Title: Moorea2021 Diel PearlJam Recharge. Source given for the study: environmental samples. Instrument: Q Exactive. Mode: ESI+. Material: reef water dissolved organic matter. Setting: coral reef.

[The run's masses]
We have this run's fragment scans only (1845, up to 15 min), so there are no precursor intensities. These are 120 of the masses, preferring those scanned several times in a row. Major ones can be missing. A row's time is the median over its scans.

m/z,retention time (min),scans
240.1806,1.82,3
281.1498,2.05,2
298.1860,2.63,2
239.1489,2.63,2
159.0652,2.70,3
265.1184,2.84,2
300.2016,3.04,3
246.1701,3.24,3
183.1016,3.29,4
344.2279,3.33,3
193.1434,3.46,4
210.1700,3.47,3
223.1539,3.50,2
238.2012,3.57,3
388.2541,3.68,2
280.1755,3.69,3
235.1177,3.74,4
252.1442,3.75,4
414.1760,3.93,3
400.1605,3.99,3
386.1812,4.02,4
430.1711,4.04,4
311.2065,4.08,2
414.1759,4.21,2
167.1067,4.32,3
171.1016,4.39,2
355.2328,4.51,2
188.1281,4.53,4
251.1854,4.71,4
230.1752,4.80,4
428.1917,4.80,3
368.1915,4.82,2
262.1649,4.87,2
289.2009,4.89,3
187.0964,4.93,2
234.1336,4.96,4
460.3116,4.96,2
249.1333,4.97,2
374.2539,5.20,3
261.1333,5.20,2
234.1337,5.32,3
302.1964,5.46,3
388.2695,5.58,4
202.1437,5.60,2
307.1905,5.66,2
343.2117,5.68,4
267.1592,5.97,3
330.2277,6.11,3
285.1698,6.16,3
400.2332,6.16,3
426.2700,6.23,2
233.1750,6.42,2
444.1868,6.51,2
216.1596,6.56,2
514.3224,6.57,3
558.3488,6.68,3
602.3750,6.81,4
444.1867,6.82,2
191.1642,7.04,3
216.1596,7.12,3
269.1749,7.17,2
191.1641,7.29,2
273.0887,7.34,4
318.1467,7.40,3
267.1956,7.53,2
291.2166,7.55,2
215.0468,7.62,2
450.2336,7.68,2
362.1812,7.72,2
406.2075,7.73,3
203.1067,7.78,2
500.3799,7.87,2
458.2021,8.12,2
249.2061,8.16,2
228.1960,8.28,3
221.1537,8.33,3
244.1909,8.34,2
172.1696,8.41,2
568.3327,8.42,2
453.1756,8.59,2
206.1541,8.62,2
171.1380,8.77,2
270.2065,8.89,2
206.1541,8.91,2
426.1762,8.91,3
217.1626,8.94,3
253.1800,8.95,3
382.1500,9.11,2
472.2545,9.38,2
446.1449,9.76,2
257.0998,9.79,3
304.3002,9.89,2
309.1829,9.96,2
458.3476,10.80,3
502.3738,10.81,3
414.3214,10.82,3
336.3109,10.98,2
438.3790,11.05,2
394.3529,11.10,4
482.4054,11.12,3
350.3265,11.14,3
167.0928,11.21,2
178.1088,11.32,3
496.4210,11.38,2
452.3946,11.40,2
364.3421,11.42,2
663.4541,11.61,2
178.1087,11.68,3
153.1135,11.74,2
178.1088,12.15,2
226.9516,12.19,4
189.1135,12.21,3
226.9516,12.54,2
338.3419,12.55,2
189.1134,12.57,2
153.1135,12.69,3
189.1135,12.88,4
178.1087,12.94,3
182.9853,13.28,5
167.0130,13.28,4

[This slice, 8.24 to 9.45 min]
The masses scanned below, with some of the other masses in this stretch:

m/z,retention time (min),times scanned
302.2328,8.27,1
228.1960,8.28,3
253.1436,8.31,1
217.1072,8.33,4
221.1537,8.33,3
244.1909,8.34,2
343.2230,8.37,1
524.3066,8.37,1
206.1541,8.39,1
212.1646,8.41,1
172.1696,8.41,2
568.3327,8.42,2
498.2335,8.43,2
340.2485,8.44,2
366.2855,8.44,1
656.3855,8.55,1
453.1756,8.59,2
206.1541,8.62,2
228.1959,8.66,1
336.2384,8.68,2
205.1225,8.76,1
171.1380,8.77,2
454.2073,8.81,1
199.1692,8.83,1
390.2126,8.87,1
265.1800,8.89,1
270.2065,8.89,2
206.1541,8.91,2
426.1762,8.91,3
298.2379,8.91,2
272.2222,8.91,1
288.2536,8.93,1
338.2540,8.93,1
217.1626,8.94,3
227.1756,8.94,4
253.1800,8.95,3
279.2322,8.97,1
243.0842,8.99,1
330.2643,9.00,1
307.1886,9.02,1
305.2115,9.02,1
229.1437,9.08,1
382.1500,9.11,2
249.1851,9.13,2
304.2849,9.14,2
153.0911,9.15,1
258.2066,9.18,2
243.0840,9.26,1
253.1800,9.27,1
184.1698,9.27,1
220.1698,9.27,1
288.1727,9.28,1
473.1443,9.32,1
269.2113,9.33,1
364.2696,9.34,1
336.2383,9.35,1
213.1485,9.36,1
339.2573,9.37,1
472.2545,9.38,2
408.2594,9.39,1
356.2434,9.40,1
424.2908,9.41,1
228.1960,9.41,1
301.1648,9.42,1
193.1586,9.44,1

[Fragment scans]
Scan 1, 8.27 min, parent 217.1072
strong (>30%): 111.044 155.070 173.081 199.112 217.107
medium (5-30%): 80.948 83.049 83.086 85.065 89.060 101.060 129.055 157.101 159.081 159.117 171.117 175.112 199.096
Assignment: [M+H]+ of C10H16O5; a weak lead is Lactone G (AA-DEG), O=C1CCCCC(=O)OCCOCCO1 or something close to it.
Peaks:
  m/z 83.049 C5H7O+ (loss of C5H10O4)
  m/z 83.086 C6H11+ (loss of C4H6O5)
  m/z 85.065 C5H9O+ (loss of C5H8O4)
  m/z 89.060 C4H9O2+ (loss of C6H8O3)
  m/z 101.060 C5H9O2+ (loss of C5H8O3)
  m/z 111.044 C6H7O2+ (loss of C4H10O3)
  m/z 129.055 C6H9O3+ (loss of C4H8O2)
  m/z 155.070 C8H11O3+ (loss of C2H6O2)
  m/z 173.081 C8H13O4+ (loss of C2H4O)
  m/z 199.096 C10H15O4+ (loss of H2O)
  m/z 217.107 C10H17O5+ (precursor)
Ranked candidates for C10H16O5 [M+H]+:
  Lactone G (AA-DEG), O=C1CCCCC(=O)OCCOCCO1, p=0.41
  not listed, p=0.59

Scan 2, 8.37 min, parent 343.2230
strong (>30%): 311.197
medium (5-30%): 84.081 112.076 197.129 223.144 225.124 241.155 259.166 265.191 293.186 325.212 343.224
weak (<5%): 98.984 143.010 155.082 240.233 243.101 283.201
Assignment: Likely formula C17H30N2O5 ([M+H]+, ion C17H31N2O5+).
Peaks:
  m/z 84.081 C5H10N+
  m/z 112.076 C6H10NO+
  m/z 155.082 C7H11N2O2+ (loss of C10H20O3)
  m/z 197.129 C10H17N2O2+ (loss of C7H14O3)
  m/z 223.144 C12H19N2O2+ (loss of C5H12O3)
  m/z 225.124 C11H17N2O3+ (loss of C6H14O2)
  m/z 241.155 C12H21N2O3+ (loss of C5H10O2)
  m/z 259.166 C12H23N2O4+ (loss of C5H8O)
  m/z 265.191 C15H25N2O2+ (loss of C2H6O3)
  m/z 293.186 C16H25N2O3+
  m/z 311.197 C16H27N2O4+ (loss of CH4O)
  m/z 325.212 C17H29N2O4+ (loss of H2O)
  m/z 343.224 C17H31N2O5+ (precursor)

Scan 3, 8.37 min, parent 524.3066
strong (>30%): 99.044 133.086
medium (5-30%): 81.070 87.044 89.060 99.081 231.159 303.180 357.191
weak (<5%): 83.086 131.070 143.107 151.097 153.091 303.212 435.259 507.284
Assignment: Likely formula C24H42O11 ([M+NH4]+, ion C24H46NO11+). Class: Organooxygen compounds.
Peaks:
  m/z 81.070 C6H9+
  m/z 87.044 C4H7O2+
  m/z 89.060 C4H9O2+
  m/z 99.044 C5H7O2+
  m/z 99.081 C6H11O+
  m/z 133.086 C6H13O3+
  m/z 231.159 C12H23O4+
  m/z 303.180 C15H27O6+

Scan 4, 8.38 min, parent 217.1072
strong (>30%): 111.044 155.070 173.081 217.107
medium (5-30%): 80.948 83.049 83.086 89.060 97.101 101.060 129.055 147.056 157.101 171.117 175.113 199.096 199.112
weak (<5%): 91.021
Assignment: [M+H]+ of C10H16O5; a weak lead is Lactone G (AA-DEG), O=C1CCCCC(=O)OCCOCCO1 or something close to it.
Peaks:
  m/z 83.049 C5H7O+ (loss of C5H10O4)
  m/z 83.086 C6H11+ (loss of C4H6O5)
  m/z 89.060 C4H9O2+ (loss of C6H8O3)
  m/z 97.101 C7H13+ (loss of C3H4O5)
  m/z 101.060 C5H9O2+ (loss of C5H8O3)
  m/z 111.044 C6H7O2+ (loss of C4H10O3)
  m/z 129.055 C6H9O3+ (loss of C4H8O2)
  m/z 155.070 C8H11O3+ (loss of C2H6O2)
  m/z 173.081 C8H13O4+ (loss of C2H4O)
  m/z 199.096 C10H15O4+ (loss of H2O)
  m/z 217.107 C10H17O5+ (precursor)
Ranked candidates for C10H16O5 [M+H]+:
  Lactone G (AA-DEG), O=C1CCCCC(=O)OCCOCCO1, p=0.41
  not listed, p=0.59

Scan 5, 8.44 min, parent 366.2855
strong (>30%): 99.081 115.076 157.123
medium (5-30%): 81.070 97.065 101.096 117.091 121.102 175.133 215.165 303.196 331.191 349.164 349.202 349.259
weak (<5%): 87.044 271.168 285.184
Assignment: Likely formula C18H36O6 ([M+NH4]+, ion C18H40NO6+).
Peaks:
  m/z 81.070 C6H9+
  m/z 87.044 C4H7O2+
  m/z 97.065 C6H9O+
  m/z 99.081 C6H11O+
  m/z 101.096 C6H13O+
  m/z 115.076 C6H11O2+
  m/z 117.091 C6H13O2+
  m/z 121.102 C9H13+
  m/z 157.123 C9H17O2+
  m/z 175.133 C9H19O3+ (loss of C9H21NO3)
  m/z 349.259 C18H37O6+ (loss of NH3)

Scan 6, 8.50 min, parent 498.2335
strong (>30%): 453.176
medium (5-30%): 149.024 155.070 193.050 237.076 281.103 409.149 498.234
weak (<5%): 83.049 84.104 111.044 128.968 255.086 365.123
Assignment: Tentative composition C24H36NO10+. This scan alone may not settle the call.
Peaks:
  m/z 149.024 C8H5O3+
  m/z 155.070 C8H11O3+
  m/z 193.050 C10H9O4+
  m/z 237.076 C12H13O5+
  m/z 281.103 C14H17O6+
  m/z 409.149 C20H25O9+ (loss of C4H11NO)
  m/z 453.176 C22H29O10+ (loss of C2H7N)
  m/z 498.234 C24H36NO10+ (precursor)

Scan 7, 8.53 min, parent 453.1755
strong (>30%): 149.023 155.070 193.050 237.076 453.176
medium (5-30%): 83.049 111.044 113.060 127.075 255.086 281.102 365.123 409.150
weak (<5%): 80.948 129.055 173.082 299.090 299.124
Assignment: Tentative composition C22H29O10+.
Peaks:
  m/z 83.049 C5H7O+
  m/z 111.044 C6H7O2+
  m/z 113.060 C6H9O2+
  m/z 127.075 C7H11O2+
  m/z 149.023 C8H5O3+
  m/z 155.070 C8H11O3+
  m/z 193.050 C10H9O4+
  m/z 237.076 C12H13O5+
  m/z 255.086 C12H15O6+ (loss of C10H14O4)
  m/z 281.102 C14H17O6+ (loss of C8H12O4)
  m/z 365.123 C18H21O8+ (loss of C4H8O2)
  m/z 409.150 C20H25O9+ (loss of C2H4O)
  m/z 453.176 C22H29O10+ (precursor)

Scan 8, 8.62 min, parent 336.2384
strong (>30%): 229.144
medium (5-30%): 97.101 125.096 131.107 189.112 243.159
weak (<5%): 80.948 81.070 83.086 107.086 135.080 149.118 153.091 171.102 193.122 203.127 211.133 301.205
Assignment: Likely formula C16H30O6 ([M+NH4]+, ion C16H34NO6+). Some main peaks are unassigned, so the spectrum may be mixed.

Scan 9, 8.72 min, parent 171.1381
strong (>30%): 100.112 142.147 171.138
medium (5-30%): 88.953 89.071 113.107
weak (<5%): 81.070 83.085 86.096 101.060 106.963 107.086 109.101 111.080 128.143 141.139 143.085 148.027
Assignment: Likely formula C10H18O2 ([M+H]+, ion C10H19O2+). Some main peaks are unassigned, so the spectrum may be mixed.

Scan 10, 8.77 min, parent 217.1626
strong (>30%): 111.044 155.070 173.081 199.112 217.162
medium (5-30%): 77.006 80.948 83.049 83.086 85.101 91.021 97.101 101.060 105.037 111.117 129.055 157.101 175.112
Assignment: Tentative composition C12H25OS+. The call may need more than this one scan.

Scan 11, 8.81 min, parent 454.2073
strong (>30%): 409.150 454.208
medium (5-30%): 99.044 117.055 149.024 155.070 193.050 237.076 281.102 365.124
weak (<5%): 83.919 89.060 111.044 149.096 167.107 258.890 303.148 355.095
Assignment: Ranked ion formulas (unconfirmed): C22H32NO9+ 0.84. Assuming C22H32NO9+: assigned ions: 409.150 C20H25O9+, 365.124 C18H21O8+, 281.102 C14H17O6+, 237.076 C12H13O5+, 193.050 C10H9O4+, 155.070 C8H11O3+, 149.096 C10H13O+, 149.024 C8H5O3+, 117.055 C5H9O3+, 99.044 C5H7O2+. Losses from the precursor: C2H7N to 409.150.

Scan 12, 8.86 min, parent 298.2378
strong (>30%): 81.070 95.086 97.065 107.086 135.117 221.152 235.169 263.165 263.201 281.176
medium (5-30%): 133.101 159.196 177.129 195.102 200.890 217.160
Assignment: Tentative composition C17H32NO3+. This scan alone may not settle the call.
Peaks:
  m/z 81.070 C6H9+
  m/z 95.086 C7H11+
  m/z 97.065 C6H9O+
  m/z 107.086 C8H11+ (loss of C9H21NO3)
  m/z 133.101 C10H13+
  m/z 135.117 C10H15+ (loss of C7H17NO3)
  m/z 217.160 C15H21O+
  m/z 235.169 C15H23O2+
  m/z 263.201 C17H27O2+ (loss of H2O + NH3)

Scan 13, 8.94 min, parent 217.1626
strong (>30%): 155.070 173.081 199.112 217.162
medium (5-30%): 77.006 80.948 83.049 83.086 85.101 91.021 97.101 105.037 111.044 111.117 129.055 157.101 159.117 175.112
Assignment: Tentative composition C12H25OS+. The call may need more than this one scan.

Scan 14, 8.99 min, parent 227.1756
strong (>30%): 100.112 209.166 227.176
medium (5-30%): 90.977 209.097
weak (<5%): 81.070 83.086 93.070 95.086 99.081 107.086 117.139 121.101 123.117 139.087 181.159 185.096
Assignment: [M+H]+ of C12H22N2O2; best candidate, uncertain: 1,8-diazacyclotetradecane-2,7-dione, O=C1CCCCC(=O)NCCCCCCN1.
Peaks:
  m/z 83.086 C6H11+ (loss of C6H12N2O2)
  m/z 100.112 C6H14N+ (loss of C6H9NO2)
  m/z 227.176 C12H23N2O2+ (precursor)
Ranked candidates for C12H22N2O2 [M+H]+:
  1,8-diazacyclotetradecane-2,7-dione, O=C1CCCCC(=O)NCCCCCCN1, p=0.65
  not listed, p=0.35

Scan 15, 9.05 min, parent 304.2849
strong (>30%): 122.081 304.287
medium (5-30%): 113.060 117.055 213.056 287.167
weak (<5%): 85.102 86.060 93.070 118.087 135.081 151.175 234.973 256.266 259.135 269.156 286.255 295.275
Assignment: Ranked ion formulas (unconfirmed): C17H38NO3+ 0.65. Assuming C17H38NO3+: assigned product ions: 122.081 C4H12NO3+, 118.087 C5H12NO2+, 117.055 C5H9O3+, 113.060 C6H9O2+, 93.070 C7H9+, 86.060 C4H8NO+, 85.102 C6H13+.

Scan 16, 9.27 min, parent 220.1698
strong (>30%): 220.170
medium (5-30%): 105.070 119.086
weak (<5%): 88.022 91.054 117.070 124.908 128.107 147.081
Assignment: Ion formula C14H22NO+; adduct and structure open.
Peaks:
  m/z 105.070 C8H9+ (loss of C6H13NO)
  m/z 119.086 C9H11+ (loss of C5H11NO)
  m/z 147.081 C10H11O+ (loss of C4H11N)
  m/z 220.170 C14H22NO+ (precursor)

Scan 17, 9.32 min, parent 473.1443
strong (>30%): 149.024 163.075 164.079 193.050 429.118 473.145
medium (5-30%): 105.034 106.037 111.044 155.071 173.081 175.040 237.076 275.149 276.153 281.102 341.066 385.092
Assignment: [M+H]+ of C24H24O10; a weak lead is O=C1OCCOCCOC(=O)c2ccc(cc2)C(=O)OCCOCCOC(=O)c2ccc1cc2 or something close to it.
Peaks:
  m/z 105.034 C7H5O+
  m/z 111.044 C6H7O2+
  m/z 149.024 C8H5O3+
  m/z 155.071 C8H11O3+
  m/z 163.075 C10H11O2+
  m/z 173.081 C8H13O4+
  m/z 175.040 C10H7O3+
  m/z 193.050 C10H9O4+
  m/z 237.076 C12H13O5+
  m/z 281.102 C14H17O6+ (loss of C10H8O4)
  m/z 341.066 C18H13O7+ (loss of C6H12O3)
  m/z 385.092 C20H17O8+ (loss of C4H8O2)
  m/z 429.118 C22H21O9+ (loss of C2H4O)
  m/z 473.145 C24H25O10+ (precursor)
Ranked candidates for C24H24O10 [M+H]+:
  O=C1OCCOCCOC(=O)c2ccc(cc2)C(=O)OCCOCCOC(=O)c2ccc1cc2, p=0.26
  O=C1OCCOCCOC(=O)c2ccccc2C(=O)OCCOCCOC(=O)c2ccccc21, p=0.06
  not listed, p=0.68

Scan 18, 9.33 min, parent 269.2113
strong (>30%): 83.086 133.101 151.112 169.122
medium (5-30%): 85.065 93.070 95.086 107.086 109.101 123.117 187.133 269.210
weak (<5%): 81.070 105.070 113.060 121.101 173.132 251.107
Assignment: Ion formula C16H29O3+; adduct and structure open.
Peaks:
  m/z 81.070 C6H9+ (loss of C10H20O3)
  m/z 83.086 C6H11+ (loss of C10H18O3)
  m/z 85.065 C5H9O+ (loss of C11H20O2)
  m/z 93.070 C7H9+ (loss of C9H20O3)
  m/z 95.086 C7H11+ (loss of C9H18O3)
  m/z 107.086 C8H11+ (loss of C8H18O3)
  m/z 109.101 C8H13+ (loss of C8H16O3)
  m/z 113.060 C6H9O2+ (loss of C10H20O)
  m/z 123.117 C9H15+ (loss of C7H14O3)
  m/z 133.101 C10H13+
  m/z 151.112 C10H15O+ (loss of C6H14O2)
  m/z 169.122 C10H17O2+ (loss of C6H12O)
  m/z 187.133 C10H19O3+ (loss of C6H10)
  m/z 269.210 C16H29O3+ (precursor)

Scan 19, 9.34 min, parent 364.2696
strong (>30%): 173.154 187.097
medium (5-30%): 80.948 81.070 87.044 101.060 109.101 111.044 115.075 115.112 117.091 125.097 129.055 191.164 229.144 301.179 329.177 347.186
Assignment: Likely formula C18H34O6 ([M+NH4]+, ion C18H38NO6+).
Peaks:
  m/z 81.070 C6H9+
  m/z 87.044 C4H7O2+
  m/z 101.060 C5H9O2+
  m/z 109.101 C8H13+
  m/z 111.044 C6H7O2+
  m/z 115.075 C6H11O2+
  m/z 115.112 C7H15O+
  m/z 117.091 C6H13O2+
  m/z 125.097 C8H13O+
  m/z 129.055 C6H9O3+
  m/z 173.154 C10H21O2+ (loss of C8H17NO4)
  m/z 187.097 C9H15O4+
  m/z 191.164 C10H23O3+ (loss of C8H15NO3)

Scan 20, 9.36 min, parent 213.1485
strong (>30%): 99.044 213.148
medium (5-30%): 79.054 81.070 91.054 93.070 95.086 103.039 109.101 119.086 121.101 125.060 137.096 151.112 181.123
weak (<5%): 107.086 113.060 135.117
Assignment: Ion formula C12H21O3+; adduct and structure open.
Peaks:
  m/z 79.054 C6H7+ (loss of C6H14O3)
  m/z 81.070 C6H9+ (loss of C6H12O3)
  m/z 91.054 C7H7+
  m/z 93.070 C7H9+ (loss of C5H12O3)
  m/z 95.086 C7H11+ (loss of C5H10O3)
  m/z 99.044 C5H7O2+ (loss of C7H14O)
  m/z 103.039 C4H7O3+ (loss of C8H14)
  m/z 107.086 C8H11+ (loss of C4H10O3)
  m/z 109.101 C8H13+ (loss of C4H8O3)
  m/z 119.086 C9H11+
  m/z 121.101 C9H13+ (loss of C3H8O3)
  m/z 125.060 C7H9O2+ (loss of C5H12O)
  m/z 137.096 C9H13O+ (loss of C3H8O2)
  m/z 151.112 C10H15O+ (loss of C2H6O2)
  m/z 181.123 C11H17O2+ (loss of CH4O)
  m/z 213.148 C12H21O3+ (precursor)

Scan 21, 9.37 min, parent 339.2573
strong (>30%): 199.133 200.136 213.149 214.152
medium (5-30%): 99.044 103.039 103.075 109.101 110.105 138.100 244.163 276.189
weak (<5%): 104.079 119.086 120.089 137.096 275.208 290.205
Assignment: Tentative composition C16H36NO6+. What was isolated is the M+1 isotope of that ion.

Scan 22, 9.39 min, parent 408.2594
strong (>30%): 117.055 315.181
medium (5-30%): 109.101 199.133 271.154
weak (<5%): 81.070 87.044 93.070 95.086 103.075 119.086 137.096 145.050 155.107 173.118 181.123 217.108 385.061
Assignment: Likely formula C19H34O8 ([M+NH4]+, ion C19H38NO8+).
Peaks:
  m/z 87.044 C4H7O2+
  m/z 109.101 C8H13+
  m/z 117.055 C5H9O3+
  m/z 155.107 C9H15O2+
  m/z 173.118 C9H17O3+
  m/z 199.133 C11H19O3+
  m/z 315.181 C16H27O6+

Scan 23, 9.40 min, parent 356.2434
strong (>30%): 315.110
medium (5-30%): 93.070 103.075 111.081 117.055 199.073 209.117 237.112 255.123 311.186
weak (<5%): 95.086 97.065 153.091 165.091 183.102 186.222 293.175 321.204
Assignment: Likely formula C19H30O5 ([M+NH4]+, ion C19H34NO5+).

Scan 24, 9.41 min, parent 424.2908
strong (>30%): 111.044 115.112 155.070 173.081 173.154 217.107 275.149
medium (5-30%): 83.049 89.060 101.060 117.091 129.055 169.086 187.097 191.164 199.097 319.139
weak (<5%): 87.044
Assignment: Likely formula C20H38O8 ([M+NH4]+, ion C20H42NO8+).
Peaks:
  m/z 83.049 C5H7O+
  m/z 87.044 C4H7O2+
  m/z 89.060 C4H9O2+
  m/z 101.060 C5H9O2+
  m/z 111.044 C6H7O2+
  m/z 115.112 C7H15O+
  m/z 117.091 C6H13O2+
  m/z 129.055 C6H9O3+
  m/z 155.070 C8H11O3+
  m/z 169.086 C9H13O3+
  m/z 173.081 C8H13O4+
  m/z 173.154 C10H21O2+
  m/z 187.097 C9H15O4+
  m/z 191.164 C10H23O3+
  m/z 199.097 C10H15O4+
  m/z 217.107 C10H17O5+

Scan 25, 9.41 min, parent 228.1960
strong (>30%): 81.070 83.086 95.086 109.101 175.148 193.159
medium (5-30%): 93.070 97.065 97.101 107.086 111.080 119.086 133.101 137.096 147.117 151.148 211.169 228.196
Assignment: Ion formula C13H26NO2+; adduct and structure open.
Peaks:
  m/z 81.070 C6H9+ (loss of C7H17NO2)
  m/z 83.086 C6H11+ (loss of C7H15NO2)
  m/z 93.070 C7H9+
  m/z 95.086 C7H11+ (loss of C6H15NO2)
  m/z 97.065 C6H9O+ (loss of C7H17NO)
  m/z 97.101 C7H13+ (loss of C6H13NO2)
  m/z 107.086 C8H11+
  m/z 109.101 C8H13+ (loss of C5H13NO2)
  m/z 111.080 C7H11O+ (loss of C6H15NO)
  m/z 119.086 C9H11+
  m/z 133.101 C10H13+
  m/z 147.117 C11H15+
  m/z 151.148 C11H19+ (loss of C2H7NO2)
  m/z 175.148 C13H19+ (loss of 2 H2O + NH3)
  m/z 193.159 C13H21O+ (loss of H2O + NH3)
  m/z 211.169 C13H23O2+ (loss of NH3)
  m/z 228.196 C13H26NO2+ (precursor)

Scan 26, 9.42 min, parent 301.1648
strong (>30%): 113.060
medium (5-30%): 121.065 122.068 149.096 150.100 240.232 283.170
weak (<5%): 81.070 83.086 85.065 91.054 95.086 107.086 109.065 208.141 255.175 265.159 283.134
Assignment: Tentative composition C15H25O6+. This scan alone may not settle the call.
Peaks:
  m/z 113.060 C6H9O2+ (loss of C9H16O4)
  m/z 121.065 C8H9O+ (loss of C7H16O5)
  m/z 149.096 C10H13O+ (loss of C5H12O5)
Ranked candidates for C15H24O6 [M+H]+:
  CCC(=O)OC1CC2CC(OC(=O)CO)C1(C)OC2(C)C, p=0.07
  CC(=O)COC1CC2CC(OCC(=O)O)C1(C)OC2(C)C, p=0.03
  not listed, p=0.90

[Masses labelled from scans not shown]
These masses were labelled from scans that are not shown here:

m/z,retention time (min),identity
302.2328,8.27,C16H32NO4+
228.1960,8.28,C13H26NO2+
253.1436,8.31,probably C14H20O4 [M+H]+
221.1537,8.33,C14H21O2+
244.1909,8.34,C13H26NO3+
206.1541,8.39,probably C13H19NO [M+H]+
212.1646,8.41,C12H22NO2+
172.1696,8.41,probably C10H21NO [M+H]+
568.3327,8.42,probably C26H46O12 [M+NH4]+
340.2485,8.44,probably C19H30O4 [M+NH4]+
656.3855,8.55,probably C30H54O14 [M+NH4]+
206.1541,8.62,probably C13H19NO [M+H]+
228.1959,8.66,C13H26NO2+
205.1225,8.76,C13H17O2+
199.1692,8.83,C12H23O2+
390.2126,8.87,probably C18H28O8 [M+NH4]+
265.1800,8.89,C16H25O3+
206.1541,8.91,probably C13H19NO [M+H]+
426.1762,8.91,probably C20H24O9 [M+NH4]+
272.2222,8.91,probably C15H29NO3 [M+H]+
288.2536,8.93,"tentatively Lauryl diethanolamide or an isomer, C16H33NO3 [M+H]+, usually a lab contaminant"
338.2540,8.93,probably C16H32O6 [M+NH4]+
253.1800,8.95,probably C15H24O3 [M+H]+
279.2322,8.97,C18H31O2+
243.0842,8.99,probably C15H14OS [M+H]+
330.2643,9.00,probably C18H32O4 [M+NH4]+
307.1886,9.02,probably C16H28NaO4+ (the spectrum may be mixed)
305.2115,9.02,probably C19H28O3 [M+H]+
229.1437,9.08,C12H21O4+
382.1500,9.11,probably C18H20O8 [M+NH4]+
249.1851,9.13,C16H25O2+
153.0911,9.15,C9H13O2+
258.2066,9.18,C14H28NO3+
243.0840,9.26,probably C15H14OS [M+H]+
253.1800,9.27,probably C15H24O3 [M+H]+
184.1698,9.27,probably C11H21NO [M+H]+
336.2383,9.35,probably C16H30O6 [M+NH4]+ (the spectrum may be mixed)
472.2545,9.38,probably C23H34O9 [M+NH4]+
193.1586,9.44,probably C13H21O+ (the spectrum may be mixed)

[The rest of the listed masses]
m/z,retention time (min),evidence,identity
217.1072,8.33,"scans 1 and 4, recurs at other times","tentatively Lactone G (AA-DEG) or an isomer, C10H16O5 [M+H]+, usually a lab contaminant (perhaps background, or a peak's tail)"
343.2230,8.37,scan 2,probably C17H30N2O5 [M+H]+
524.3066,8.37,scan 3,probably C24H42O11 [M+NH4]+
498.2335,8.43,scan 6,tentatively C24H36NO10+
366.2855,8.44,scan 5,probably C18H36O6 [M+NH4]+
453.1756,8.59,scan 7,tentatively C22H29O10+
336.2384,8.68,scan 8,probably C16H30O6 [M+NH4]+ (the spectrum may be mixed)
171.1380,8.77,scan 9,probably C10H18O2 [M+H]+ (the spectrum may be mixed)
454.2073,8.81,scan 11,unlabelled
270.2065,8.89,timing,probably [M+NH4]+ of the molecule that gives 253.1800 (C15H24O3)
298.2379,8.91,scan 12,tentatively C17H32NO3+
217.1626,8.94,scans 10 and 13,tentatively C12H25OS+
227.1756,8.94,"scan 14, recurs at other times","tentatively 1,8-diazacyclotetradecane-2,7-dione, C12H22N2O2 [M+H]+, usually a lab contaminant (perhaps background, or a peak's tail)"
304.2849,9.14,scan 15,unlabelled
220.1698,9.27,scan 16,C14H22NO+
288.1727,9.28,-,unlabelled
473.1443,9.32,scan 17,"tentatively O=C1OCCOCCOC(=O)c2ccc(cc2)C(=O)OCCOCCOC(=O)c2ccc1cc2 or an isomer, C24H24O10 [M+H]+, usually a lab contaminant"
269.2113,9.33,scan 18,C16H29O3+
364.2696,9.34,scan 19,probably C18H34O6 [M+NH4]+
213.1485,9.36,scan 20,C12H21O3+
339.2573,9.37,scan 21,perhaps an isotope peak of C16H36NO6+
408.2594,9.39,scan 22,probably C19H34O8 [M+NH4]+
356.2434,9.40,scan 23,probably C19H30O5 [M+NH4]+
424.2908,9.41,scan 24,probably C20H38O8 [M+NH4]+
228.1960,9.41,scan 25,C13H26NO2+
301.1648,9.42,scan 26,tentatively C15H25O6+

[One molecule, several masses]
- At 8.95 min, 2 masses probably come from one molecule, C15H24O3: 253.1800 [M+H]+ and 270.2065 [M+NH4]+.